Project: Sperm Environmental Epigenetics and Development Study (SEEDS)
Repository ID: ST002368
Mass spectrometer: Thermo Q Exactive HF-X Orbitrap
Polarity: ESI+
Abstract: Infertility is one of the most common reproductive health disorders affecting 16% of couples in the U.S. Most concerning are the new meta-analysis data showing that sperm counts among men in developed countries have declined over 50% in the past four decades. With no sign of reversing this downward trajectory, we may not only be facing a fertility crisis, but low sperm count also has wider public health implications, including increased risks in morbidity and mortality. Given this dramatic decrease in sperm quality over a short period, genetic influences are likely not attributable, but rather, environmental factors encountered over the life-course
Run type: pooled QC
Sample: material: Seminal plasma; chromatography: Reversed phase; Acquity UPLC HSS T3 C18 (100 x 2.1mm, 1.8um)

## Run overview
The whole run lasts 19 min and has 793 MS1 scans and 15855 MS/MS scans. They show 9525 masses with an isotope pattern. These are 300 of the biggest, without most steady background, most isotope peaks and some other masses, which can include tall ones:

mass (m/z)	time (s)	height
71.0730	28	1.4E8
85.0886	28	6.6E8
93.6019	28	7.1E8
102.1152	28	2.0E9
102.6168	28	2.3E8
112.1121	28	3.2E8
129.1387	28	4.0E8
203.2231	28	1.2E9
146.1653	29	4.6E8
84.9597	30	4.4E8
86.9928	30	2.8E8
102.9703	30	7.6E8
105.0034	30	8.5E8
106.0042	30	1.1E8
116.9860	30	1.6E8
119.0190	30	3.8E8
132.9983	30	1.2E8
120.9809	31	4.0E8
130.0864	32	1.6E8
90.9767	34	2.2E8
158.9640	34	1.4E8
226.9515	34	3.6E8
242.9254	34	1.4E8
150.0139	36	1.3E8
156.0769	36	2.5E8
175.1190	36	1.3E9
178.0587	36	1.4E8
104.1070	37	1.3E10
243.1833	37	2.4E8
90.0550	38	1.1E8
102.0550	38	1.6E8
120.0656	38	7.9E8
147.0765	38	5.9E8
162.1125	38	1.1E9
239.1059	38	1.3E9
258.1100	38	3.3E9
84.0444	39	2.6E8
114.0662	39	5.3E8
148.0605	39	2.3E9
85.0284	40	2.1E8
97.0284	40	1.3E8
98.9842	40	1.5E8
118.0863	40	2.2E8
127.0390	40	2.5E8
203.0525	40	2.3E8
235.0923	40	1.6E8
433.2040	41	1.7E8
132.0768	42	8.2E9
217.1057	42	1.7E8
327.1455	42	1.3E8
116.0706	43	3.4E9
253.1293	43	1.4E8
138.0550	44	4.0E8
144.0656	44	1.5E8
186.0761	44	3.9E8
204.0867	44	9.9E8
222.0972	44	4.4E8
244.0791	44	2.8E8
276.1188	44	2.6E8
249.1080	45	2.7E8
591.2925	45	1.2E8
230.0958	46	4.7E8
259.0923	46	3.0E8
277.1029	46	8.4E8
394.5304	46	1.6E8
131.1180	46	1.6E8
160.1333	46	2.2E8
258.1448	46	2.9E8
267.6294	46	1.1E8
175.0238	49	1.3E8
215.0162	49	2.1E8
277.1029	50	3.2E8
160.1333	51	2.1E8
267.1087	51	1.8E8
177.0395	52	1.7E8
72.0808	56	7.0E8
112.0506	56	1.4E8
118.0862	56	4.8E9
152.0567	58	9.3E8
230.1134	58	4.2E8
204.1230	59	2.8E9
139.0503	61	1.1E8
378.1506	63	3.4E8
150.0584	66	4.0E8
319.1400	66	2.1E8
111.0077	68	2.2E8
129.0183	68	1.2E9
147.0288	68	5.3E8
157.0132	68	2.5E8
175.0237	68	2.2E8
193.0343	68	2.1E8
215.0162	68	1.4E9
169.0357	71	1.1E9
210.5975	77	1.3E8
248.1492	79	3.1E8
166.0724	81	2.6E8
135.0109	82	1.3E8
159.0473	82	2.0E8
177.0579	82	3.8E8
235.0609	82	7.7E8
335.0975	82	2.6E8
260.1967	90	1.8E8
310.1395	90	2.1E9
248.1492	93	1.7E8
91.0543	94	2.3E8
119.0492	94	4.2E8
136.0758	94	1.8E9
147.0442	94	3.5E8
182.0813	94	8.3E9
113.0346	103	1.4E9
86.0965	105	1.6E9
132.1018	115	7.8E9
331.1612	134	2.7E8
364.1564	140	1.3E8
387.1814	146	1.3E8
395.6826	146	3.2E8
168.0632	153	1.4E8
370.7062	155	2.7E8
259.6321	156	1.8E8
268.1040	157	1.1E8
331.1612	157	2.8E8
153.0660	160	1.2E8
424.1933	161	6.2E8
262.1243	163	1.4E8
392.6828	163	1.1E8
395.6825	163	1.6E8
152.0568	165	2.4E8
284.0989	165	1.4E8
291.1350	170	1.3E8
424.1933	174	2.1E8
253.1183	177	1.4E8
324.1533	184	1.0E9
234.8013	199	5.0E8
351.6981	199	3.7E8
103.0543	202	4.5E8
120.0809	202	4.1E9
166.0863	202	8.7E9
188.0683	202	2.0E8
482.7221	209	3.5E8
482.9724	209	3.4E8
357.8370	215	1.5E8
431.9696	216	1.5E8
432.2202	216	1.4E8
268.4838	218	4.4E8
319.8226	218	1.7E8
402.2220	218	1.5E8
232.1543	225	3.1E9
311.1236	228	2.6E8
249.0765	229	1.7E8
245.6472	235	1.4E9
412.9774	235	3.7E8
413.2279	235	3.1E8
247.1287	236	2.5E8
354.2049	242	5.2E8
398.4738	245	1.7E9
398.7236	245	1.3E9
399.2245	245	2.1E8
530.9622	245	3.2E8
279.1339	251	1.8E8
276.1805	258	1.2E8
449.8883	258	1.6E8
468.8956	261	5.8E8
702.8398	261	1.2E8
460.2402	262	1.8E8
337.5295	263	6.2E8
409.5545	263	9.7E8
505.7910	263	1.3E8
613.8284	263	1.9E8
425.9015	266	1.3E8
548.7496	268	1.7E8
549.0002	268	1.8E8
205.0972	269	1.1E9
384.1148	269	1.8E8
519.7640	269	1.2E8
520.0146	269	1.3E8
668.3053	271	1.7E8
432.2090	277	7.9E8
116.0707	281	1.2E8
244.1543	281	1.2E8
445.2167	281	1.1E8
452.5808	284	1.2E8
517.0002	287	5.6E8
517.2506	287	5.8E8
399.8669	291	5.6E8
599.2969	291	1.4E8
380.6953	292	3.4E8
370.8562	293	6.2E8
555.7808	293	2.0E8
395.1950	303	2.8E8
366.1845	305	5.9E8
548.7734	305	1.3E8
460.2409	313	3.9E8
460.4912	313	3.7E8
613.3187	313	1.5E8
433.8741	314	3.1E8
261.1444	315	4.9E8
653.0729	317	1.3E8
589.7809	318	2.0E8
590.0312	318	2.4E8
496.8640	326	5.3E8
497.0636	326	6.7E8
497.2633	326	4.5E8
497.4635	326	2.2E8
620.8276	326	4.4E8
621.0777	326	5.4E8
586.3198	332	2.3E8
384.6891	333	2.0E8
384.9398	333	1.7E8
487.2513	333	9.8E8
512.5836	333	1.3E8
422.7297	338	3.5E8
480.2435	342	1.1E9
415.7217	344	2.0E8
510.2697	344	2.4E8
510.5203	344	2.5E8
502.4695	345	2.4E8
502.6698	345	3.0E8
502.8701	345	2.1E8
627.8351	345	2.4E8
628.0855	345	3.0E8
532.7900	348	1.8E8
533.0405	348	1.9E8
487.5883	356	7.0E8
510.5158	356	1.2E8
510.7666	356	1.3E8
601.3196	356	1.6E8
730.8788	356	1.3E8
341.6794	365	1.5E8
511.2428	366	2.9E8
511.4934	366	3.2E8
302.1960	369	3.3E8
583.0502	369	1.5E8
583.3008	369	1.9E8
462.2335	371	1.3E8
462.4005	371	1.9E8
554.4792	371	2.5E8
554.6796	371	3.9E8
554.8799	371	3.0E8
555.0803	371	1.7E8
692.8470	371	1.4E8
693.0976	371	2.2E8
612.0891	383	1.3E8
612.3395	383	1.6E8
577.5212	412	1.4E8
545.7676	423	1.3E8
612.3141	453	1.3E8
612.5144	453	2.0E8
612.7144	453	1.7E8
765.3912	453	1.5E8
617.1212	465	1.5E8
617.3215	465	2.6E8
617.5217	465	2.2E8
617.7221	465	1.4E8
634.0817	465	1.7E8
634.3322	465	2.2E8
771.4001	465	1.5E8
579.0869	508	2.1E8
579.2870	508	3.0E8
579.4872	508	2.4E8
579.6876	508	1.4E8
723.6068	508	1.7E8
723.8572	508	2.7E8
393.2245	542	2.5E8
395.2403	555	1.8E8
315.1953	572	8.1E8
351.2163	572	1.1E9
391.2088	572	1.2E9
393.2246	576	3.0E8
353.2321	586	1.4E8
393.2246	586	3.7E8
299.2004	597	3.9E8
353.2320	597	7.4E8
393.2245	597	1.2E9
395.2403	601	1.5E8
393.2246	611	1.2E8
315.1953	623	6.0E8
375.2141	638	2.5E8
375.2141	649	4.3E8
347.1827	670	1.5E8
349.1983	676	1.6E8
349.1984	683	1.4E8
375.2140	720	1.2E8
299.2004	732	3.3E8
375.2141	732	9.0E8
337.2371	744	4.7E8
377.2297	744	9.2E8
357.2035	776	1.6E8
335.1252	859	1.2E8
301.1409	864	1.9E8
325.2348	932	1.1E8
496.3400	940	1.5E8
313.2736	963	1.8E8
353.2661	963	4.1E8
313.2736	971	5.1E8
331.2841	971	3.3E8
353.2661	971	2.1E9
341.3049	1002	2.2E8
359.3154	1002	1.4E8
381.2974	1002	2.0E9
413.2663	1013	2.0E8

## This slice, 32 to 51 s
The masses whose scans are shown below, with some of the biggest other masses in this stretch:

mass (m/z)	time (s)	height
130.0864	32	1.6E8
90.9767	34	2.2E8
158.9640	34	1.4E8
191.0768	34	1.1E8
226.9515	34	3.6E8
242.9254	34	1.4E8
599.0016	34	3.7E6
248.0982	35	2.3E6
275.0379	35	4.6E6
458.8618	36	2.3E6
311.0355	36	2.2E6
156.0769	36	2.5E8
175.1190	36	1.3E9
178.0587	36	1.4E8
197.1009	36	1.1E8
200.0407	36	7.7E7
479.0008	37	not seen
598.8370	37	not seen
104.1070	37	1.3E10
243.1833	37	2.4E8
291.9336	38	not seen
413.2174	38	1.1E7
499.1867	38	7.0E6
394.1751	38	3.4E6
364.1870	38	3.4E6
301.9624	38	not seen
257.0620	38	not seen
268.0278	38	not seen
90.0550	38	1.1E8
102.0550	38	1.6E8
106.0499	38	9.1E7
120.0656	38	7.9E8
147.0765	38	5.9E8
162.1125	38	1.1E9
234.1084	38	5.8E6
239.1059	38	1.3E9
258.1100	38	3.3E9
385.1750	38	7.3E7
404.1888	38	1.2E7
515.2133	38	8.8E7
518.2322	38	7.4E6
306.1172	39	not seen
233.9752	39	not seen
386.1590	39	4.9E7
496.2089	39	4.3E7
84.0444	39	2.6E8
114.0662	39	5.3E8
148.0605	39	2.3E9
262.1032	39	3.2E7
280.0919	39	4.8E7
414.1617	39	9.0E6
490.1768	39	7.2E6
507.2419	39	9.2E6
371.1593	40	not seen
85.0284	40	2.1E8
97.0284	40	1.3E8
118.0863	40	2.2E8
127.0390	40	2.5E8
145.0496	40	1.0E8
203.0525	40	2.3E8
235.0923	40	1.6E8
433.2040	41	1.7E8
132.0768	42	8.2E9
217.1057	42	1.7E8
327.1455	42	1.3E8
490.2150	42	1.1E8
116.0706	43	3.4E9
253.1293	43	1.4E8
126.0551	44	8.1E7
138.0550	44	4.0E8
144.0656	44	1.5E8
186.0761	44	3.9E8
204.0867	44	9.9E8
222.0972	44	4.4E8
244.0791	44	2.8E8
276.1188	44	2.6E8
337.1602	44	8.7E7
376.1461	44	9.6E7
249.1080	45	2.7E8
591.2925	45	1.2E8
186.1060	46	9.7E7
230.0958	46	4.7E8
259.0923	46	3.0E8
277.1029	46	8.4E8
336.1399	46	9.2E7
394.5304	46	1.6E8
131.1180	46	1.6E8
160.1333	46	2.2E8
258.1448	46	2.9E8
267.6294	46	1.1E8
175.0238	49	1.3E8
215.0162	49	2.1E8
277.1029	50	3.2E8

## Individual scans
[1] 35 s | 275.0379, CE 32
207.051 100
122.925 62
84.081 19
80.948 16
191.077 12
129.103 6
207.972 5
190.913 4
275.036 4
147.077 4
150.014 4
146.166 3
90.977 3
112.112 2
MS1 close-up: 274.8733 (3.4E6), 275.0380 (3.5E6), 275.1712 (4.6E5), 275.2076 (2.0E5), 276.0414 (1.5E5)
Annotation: No confident formula. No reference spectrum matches. The spectrum may be mixed.

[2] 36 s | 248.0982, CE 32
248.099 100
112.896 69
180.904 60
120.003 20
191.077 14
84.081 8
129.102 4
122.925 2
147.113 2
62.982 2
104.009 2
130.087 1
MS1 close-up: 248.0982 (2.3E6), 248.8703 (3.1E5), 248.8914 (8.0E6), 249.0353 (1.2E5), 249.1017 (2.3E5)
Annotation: No confident formula. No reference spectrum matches.

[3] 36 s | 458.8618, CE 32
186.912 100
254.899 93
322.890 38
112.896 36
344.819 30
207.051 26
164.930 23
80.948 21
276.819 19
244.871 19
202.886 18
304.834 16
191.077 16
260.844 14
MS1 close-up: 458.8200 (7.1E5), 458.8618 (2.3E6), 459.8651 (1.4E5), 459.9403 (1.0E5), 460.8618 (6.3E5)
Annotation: Reads as inorganic or metal-containing ion.

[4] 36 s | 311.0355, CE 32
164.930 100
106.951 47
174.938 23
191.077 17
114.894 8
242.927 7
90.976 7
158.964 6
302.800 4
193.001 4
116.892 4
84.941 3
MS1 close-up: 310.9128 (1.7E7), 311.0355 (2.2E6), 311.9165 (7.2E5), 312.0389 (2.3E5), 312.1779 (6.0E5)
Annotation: Reads as inorganic or metal-containing ion. The spectrum may be mixed.

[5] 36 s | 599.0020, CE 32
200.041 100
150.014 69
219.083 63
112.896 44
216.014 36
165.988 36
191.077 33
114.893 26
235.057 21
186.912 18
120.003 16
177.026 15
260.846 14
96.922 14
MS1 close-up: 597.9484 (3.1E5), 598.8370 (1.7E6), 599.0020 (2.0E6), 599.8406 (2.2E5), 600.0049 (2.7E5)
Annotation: Reads as inorganic or metal-containing ion. This scan alone may not settle the call.

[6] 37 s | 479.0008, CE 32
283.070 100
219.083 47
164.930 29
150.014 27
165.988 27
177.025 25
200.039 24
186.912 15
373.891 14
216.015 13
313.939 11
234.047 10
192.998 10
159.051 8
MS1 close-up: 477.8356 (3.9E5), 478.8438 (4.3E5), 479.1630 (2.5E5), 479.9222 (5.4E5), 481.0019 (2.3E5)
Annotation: Reads as inorganic or metal-containing ion. This scan alone may not settle the call.

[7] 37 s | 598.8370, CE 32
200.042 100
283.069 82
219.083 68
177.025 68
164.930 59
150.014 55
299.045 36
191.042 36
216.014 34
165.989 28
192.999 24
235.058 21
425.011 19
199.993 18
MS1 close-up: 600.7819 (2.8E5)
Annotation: Reads as inorganic or metal-containing ion. This scan alone may not settle the call.

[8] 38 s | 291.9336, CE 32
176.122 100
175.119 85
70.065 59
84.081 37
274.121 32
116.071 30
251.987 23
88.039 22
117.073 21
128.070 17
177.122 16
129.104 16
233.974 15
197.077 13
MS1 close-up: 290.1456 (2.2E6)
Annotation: Small ions: 84.081 C5H10N+, 70.065 C4H8N+. No confident formula. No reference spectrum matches.

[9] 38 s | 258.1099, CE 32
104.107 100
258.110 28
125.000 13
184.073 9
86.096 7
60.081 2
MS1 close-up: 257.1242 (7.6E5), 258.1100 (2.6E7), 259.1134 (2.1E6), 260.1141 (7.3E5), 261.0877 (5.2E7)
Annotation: Putatively Glycero-3-phosphocholine (C8H20NO6P, [M+H]+): C[N+](C)(C)CCOP(=O)([O-])OCC(O)CO.
Peak formulas, by exact mass:
- 60.081 C3H10N+
- 86.096 C5H12N+
- 104.107 C5H14NO+
- 125.000 C2H6O4P+
- 184.073 C5H15NO4P+ loss of C3H6O2
- 258.110 precursor

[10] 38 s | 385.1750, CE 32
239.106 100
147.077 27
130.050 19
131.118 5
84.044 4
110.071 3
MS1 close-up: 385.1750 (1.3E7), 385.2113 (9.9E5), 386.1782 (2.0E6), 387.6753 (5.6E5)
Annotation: Small ions: 147.077 C5H11N2O3+, 130.050 C5H8NO3+. Formula candidates: C15H26N6O4P+ 0.26. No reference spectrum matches.

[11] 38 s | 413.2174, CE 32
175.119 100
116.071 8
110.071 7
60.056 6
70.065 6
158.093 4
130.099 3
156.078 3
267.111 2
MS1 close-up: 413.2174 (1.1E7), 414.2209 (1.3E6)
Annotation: Small ions: 116.071 C5H10NO2+, 110.071 C5H8N3+, 70.065 C4H8N+. No confident formula. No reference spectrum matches.

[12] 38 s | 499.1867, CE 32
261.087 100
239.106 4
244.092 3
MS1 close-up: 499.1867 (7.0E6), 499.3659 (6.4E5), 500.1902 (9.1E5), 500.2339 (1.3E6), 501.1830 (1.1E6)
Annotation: Tentative composition C16H36N4NaO8S2+.

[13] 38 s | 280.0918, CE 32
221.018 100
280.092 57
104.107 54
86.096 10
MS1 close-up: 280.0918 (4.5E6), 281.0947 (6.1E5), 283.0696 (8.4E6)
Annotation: Appears at about the same time as scan 9, and together they fit one molecule, C8H20NO6P, as [M+H]+ there and [M+Na]+ here. [M+Na]+ of C8H20NO6P, probably Glycero-3-phosphocholine, C[N+](C)(C)CCOP(=O)([O-])OCC(O)CO.
Peak formulas, by exact mass:
- 86.096 C5H12N+
- 104.107 C5H14NO+ choline
- 221.018 C5H11NaO6P+ from *CCOP(=O)([O-])OCC(O)CO
- 280.092 precursor
Candidates for C8H20NO6P [M+Na]+, with the chance of each:
- Glycero-3-phosphocholine, C[N+](C)(C)CCOP(=O)([O-])OCC(O)CO 0.80
- not listed 0.20

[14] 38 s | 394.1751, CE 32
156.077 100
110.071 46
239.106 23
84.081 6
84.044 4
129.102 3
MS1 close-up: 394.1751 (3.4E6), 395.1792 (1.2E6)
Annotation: Small ions: 156.077 C6H10N3O2+, 110.071 C5H8N3+, 84.081 C5H10N+. Formula candidates: C14H28N5O6S+ 0.15. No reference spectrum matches.

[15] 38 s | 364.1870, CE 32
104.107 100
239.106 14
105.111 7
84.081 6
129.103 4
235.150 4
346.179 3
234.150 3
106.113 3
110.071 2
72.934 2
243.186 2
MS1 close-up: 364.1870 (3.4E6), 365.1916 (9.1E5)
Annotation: Small ions: 104.107 C5H14NO+, 84.081 C5H10N+. No confident formula. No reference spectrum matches.

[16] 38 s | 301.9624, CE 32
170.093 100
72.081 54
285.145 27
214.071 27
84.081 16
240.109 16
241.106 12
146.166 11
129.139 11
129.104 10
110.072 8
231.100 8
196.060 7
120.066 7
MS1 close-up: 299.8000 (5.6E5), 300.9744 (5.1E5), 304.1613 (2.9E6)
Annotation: Small ions: 84.081 C5H10N+, 72.081 C4H10N+. No confident formula. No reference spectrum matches.

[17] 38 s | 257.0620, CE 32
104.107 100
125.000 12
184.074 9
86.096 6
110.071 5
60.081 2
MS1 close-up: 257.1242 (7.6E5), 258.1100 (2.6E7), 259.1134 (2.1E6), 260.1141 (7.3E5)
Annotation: No confident formula. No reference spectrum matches.

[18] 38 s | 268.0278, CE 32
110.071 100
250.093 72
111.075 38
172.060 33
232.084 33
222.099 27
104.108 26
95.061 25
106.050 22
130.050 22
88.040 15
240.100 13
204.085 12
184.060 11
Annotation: Small ions: 130.050 C5H8NO3+, 88.040 C3H6NO2+. No confident formula. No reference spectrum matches.

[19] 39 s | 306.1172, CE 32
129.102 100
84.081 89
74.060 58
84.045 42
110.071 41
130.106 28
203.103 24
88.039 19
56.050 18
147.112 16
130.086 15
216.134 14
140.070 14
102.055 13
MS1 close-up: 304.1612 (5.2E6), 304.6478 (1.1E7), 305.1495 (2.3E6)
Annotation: C11H17N5NaO4+; most likely C11H17N5O4 as [M+Na]+. No structure assigned. This scan alone may not settle the call.
Peak formulas, by exact mass:
- 56.050 C3H6N+
- 74.060 C3H8NO+
- 84.045 C4H6NO+
- 84.081 C5H10N+
- 88.039 C3H6NO2+
- 102.055 C4H8NO2+
- 110.071 C5H8N3+
- 129.102 C6H13N2O+
- 130.086 C6H12NO2+
- 140.070 C7H10NO2+
- 147.112 C6H15N2O2+
- 203.103 C8H15N2O4+
- 216.134 C10H17N4Na+•

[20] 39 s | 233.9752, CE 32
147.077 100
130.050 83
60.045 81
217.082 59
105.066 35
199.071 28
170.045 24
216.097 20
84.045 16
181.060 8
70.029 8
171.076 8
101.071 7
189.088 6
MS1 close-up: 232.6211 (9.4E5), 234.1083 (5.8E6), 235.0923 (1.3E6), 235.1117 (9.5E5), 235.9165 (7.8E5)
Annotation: No confident formula. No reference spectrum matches.

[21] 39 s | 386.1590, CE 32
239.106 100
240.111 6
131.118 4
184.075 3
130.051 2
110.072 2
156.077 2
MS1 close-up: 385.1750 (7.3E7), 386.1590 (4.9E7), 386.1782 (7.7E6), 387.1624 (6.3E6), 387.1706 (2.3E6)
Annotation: Formula candidates: C13H28N3O8S+ 0.16. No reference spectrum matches.

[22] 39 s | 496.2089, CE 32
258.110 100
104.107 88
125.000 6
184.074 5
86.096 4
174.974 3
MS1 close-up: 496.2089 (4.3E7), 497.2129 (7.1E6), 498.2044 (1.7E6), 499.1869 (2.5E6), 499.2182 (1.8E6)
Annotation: Small ions: 104.107 C5H14NO+. No confident formula. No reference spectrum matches.

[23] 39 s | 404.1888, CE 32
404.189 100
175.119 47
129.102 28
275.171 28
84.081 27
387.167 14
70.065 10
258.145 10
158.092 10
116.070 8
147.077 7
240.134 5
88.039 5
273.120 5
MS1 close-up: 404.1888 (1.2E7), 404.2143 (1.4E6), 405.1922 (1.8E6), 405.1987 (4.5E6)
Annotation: Tentatively Asn-Asp-Arg, NC(=O)CC(N)C(=O)NC(CC(=O)O)C(=O)NC(CCCN=C(N)N)C(=O)O or a related isomer (C14H25N7O7, [M+H]+). This scan alone may not settle the call.
Peak formulas, by exact mass:
- 70.065 C4H8N+
- 84.081 C5H10N+
- 88.039 C3H6NO2+
- 116.070 C5H10NO2+
- 129.102 C6H13N2O+
- 147.077 C5H11N2O3+
- 158.092 C6H12N3O2+
- 175.119 C6H15N4O2+
- 240.134 C11H18N3O3+
- 258.145 C11H20N3O4+
- 273.120 C10H17N4O5+
- 275.171 C11H23N4O4+
- 404.189 precursor
Candidates for C14H25N7O7 [M+H]+, with the chance of each:
- Asn-Asp-Arg, NC(=O)CC(N)C(=O)NC(CC(=O)O)C(=O)NC(CCCN=C(N)N)C(=O)O 0.37
- not listed 0.63

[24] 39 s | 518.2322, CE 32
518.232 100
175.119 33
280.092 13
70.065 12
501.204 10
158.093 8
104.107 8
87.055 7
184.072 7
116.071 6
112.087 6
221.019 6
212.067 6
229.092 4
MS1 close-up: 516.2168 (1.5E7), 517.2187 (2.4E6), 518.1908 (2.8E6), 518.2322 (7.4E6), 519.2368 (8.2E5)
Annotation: Tentative composition C18H40N5O8S2+. This ion alone may not settle the call.
Peak formulas, by exact mass:
- 70.065 C4H8N+
- 87.055 C3H7N2O+
- 104.107 C5H14NO+
- 112.087 C5H10N3+
- 116.071 C5H10NO2+
- 158.093 C6H12N3O2+
- 175.119 C6H15N4O2+
- 212.067 C8H10N3O4+
- 229.092 C7H17O8+
- 501.204 C18H37N4O8S2+ loss of NH3
- 518.232 precursor

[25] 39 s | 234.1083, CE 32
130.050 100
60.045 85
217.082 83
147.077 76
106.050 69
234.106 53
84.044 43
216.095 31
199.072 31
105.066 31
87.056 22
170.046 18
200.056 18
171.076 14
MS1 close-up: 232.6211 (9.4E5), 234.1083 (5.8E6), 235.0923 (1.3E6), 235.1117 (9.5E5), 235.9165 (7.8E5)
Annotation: Precursor loses NH3 to 217.082, H2O + NH3 to 199.072, C5H7NO3 to 105.066. Small ions: 171.076 C7H11N2O3+, 147.077 C5H11N2O3+, 130.050 C5H8NO3+, 106.050 C3H8NO3+, 105.066 C3H9N2O2+, 87.056 C3H7N2O+, 84.044 C4H6NO+, 60.045 C2H6NO+. No confident formula. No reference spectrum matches.

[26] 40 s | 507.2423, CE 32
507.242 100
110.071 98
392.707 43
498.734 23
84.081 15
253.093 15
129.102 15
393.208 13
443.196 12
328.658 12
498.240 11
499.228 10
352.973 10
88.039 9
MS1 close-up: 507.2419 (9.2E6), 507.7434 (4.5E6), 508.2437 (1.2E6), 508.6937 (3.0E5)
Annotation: Small ions: 129.102 C6H13N2O+, 110.071 C5H8N3+, 88.039 C3H6NO2+, 84.081 C5H10N+. No confident formula. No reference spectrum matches.

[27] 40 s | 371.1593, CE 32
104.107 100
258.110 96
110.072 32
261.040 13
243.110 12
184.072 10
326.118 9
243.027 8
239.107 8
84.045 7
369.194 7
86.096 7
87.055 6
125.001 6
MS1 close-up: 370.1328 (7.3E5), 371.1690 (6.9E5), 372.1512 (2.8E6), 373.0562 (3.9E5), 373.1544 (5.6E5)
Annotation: Small ions: 110.072 C5H8N3+, 104.107 C5H14NO+, 87.055 C3H7N2O+, 84.045 C4H6NO+. No confident formula. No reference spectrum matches.

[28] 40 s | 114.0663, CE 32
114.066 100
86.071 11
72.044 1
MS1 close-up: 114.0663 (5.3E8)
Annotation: Tentatively Creatinine, CN1CC(=O)NC1=N (C4H7N3O, [M+H]+).
Peak formulas, by exact mass:
- 72.044 C3H6NO+ loss of CH2N2
- 86.071 C3H8N3+ loss of CO
- 114.066 precursor
Candidates for C4H7N3O [M+H]+, with the chance of each:
- Creatinine, CN1CC(=O)NC1=N 0.59
- not listed 0.41

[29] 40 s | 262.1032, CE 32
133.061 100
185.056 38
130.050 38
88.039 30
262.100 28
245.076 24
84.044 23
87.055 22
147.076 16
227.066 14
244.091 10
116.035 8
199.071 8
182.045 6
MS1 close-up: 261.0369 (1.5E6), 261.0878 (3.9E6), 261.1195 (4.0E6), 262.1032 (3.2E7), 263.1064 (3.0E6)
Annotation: Tentatively NC(=O)CCC(NC(=O)CC(N)C(=O)O)C(=O)O or a related isomer (C9H15N3O6, [M+H]+).
Peak formulas, by exact mass:
- 84.044 C4H6NO+
- 87.055 C3H7N2O+
- 88.039 C3H6NO2+
- 116.035 C4H6NO3+
- 130.050 C5H8NO3+
- 133.061 C4H9N2O3+
- 147.076 C5H11N2O3+
- 182.045 C8H8NO4+
- 185.056 C7H9N2O4+ loss of C2H7NO2
- 199.071 C8H11N2O4+ loss of CH5NO2
- 227.066 C9H11N2O5+ loss of H2O + NH3
Candidates for C9H15N3O6 [M+H]+, with the chance of each:
- NC(=O)CCC(NC(=O)CC(N)C(=O)O)C(=O)O 0.27
- aspartylglutamine, NC(=O)CCC(NC(=O)C(N)CC(=O)O)C(=O)O 0.12
- gamma-Glutamylasparagine, NC(=O)CC(NC(=O)CCC(N)C(=O)O)C(=O)O 0.06
- not listed 0.55

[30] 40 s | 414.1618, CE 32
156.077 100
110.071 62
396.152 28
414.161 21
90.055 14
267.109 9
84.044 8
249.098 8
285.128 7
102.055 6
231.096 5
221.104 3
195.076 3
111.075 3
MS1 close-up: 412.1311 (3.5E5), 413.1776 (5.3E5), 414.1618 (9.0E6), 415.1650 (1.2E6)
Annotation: Tentatively NC(CCC(=O)O)C(=O)NC(CCC(=O)O)C(=O)NC(Cc1cnc[nH]1)C(=O)O or a related isomer (C16H23N5O8, [M+H]+). Likely class: Polypeptides.
Peak formulas, by exact mass:
- 84.044 C4H6NO+
- 90.055 C3H8NO2+
- 102.055 C4H8NO2+
- 110.071 C5H8N3+
- 156.077 C6H10N3O2+
- 267.109 C11H15N4O4+
- 396.152 C16H22N5O7+ loss of H2O
- 414.161 precursor

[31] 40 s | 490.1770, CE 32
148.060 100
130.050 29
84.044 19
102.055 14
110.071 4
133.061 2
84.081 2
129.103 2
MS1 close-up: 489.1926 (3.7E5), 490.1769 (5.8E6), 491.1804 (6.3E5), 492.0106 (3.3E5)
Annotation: Likely magnesium adduct ion: MgC17H30N4O11+.

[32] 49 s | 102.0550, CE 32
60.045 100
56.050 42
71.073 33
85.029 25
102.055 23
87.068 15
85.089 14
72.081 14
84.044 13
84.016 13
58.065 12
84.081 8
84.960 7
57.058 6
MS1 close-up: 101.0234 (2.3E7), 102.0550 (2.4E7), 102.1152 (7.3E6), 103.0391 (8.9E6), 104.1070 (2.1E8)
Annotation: The ion is C4H8NO2+. Possibly formed in the source.
Peak formulas, by exact mass:
- 56.050 C3H6N+ loss of CH2O2
- 58.065 C3H8N+ loss of CO2
- 60.045 C2H6NO+ loss of C2H2O
- 84.044 C4H6NO+ loss of H2O
- 85.029 C4H5O2+ loss of NH3
- 102.055 precursor

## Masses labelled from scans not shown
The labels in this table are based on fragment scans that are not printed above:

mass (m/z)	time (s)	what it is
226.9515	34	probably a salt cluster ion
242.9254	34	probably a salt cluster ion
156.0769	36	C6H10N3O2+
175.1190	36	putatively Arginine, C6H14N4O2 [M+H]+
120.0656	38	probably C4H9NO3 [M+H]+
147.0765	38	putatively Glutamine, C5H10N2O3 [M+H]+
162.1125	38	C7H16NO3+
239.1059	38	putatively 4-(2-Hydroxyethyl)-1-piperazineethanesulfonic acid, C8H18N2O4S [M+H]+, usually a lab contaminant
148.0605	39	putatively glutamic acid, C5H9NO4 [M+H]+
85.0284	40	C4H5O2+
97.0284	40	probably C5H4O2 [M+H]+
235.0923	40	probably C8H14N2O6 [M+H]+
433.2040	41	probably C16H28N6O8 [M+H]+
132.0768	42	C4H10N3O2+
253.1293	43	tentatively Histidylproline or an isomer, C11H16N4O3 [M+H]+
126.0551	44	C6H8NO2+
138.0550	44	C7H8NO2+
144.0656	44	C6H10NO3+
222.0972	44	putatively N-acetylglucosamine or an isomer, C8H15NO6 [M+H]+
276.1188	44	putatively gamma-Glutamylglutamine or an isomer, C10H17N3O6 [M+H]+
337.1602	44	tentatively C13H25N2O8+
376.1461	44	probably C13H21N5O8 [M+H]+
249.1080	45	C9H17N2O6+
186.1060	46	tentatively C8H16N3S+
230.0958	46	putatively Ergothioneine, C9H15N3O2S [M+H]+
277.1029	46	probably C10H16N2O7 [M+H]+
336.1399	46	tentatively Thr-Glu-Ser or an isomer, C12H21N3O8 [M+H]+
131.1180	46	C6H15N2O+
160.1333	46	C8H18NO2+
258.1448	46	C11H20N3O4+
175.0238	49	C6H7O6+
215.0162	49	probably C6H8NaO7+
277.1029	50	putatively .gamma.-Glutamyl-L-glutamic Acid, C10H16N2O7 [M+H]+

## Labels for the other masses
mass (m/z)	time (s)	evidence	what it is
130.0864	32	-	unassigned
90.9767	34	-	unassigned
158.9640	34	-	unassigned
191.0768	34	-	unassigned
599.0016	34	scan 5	probably an inorganic or metal-containing ion
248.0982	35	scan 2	unassigned
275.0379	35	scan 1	unassigned
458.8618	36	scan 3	probably an inorganic or metal-containing ion
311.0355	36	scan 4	probably an inorganic or metal-containing ion
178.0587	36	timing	probably [M+Na]+ of the molecule that gives 156.0769 (C6H9N3O2)
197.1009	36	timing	probably [M+Na]+ of the molecule that gives 175.1190 (putatively Arginine)
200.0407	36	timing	probably [M+2Na-H]+ of the molecule that gives 156.0769 (C6H9N3O2)
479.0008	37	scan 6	probably an inorganic or metal-containing ion (not in the survey scan, so doubtful)
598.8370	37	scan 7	probably an inorganic or metal-containing ion (not in the survey scan, so doubtful)
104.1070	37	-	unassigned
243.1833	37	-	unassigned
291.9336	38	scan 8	unassigned
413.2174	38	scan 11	unassigned
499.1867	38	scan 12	tentatively C16H36N4NaO8S2+
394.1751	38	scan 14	unassigned
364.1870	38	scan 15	unassigned
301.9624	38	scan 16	unassigned
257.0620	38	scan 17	unassigned
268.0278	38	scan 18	unassigned
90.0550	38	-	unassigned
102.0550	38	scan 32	C4H8NO2+
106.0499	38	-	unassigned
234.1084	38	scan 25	unassigned
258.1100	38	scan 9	putatively Glycero-3-phosphocholine, C8H20NO6P [M+H]+
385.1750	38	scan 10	unassigned
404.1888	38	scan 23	tentatively Asn-Asp-Arg or an isomer, C14H25N7O7 [M+H]+
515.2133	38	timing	probably [2M+H]+ of the molecule that gives 258.1100 (putatively Glycero-3-phosphocholine)
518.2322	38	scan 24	tentatively C18H40N5O8S2+
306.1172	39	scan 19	probably C11H17N5O4 [M+Na]+ (not in the survey scan, so doubtful)
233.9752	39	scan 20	unassigned
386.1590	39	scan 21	unassigned
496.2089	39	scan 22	unassigned
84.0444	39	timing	probably [M+H-2H2O]+ of the molecule that gives 120.0656 (C4H9NO3)
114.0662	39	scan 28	tentatively Creatinine, C4H7N3O [M+H]+
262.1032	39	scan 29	tentatively NC(=O)CCC(NC(=O)CC(N)C(=O)O)C(=O)O or an isomer, C9H15N3O6 [M+H]+
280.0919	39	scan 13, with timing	probably [M+Na]+ of the molecule that gives 258.1100 (putatively Glycero-3-phosphocholine)
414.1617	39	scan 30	tentatively NC(CCC(=O)O)C(=O)NC(CCC(=O)O)C(=O)NC(Cc1cnc[nH]1)C(=O)O or an isomer, C16H23N5O8 [M+H]+
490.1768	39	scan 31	probably a magnesium adduct ion
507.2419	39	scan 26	unassigned
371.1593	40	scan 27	unassigned
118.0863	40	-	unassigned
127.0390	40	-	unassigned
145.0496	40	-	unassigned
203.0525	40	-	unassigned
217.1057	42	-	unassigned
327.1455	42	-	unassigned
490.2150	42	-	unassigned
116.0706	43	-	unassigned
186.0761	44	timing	probably [M+H-2H2O]+ of the molecule that gives 222.0972 (putatively N-acetylglucosamine or an isomer)
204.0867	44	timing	probably [M+H-H2O]+ of the molecule that gives 222.0972 (putatively N-acetylglucosamine or an isomer)
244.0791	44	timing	probably [M+Na]+ of the molecule that gives 222.0972 (putatively N-acetylglucosamine or an isomer)
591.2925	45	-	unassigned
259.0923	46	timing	probably [M+H-H2O]+ of the molecule that gives 277.1029 (C10H16N2O7)
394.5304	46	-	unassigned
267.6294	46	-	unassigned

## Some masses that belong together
- At 36 s, 2 masses probably come from one molecule, putatively Arginine (C6H14N4O2): 175.1190 [M+H]+ and 197.1009 [M+Na]+.
- At 36 s, 3 masses probably come from one molecule, C6H9N3O2: 156.0769 [M+H]+, 178.0587 [M+Na]+ and 200.0407 [M+2Na-H]+.
- At 38 s, 3 masses probably come from one molecule, putatively Glycero-3-phosphocholine (C8H20NO6P): 258.1100 [M+H]+, 280.0919 [M+Na]+ and 515.2133 [2M+H]+.
- At 38 s, 2 masses probably come from one molecule, C4H9NO3: 120.0656 [M+H]+ and 84.0444 [M+H-2H2O]+.
- At 44 s, 4 masses probably come from one molecule, putatively N-acetylglucosamine or an isomer (C8H15NO6): 222.0972 [M+H]+, 244.0791 [M+Na]+, 204.0867 [M+H-H2O]+ and 186.0761 [M+H-2H2O]+.
- At 46 s, 2 masses probably come from one molecule, C10H16N2O7: 277.1029 [M+H]+ and 259.0923 [M+H-H2O]+.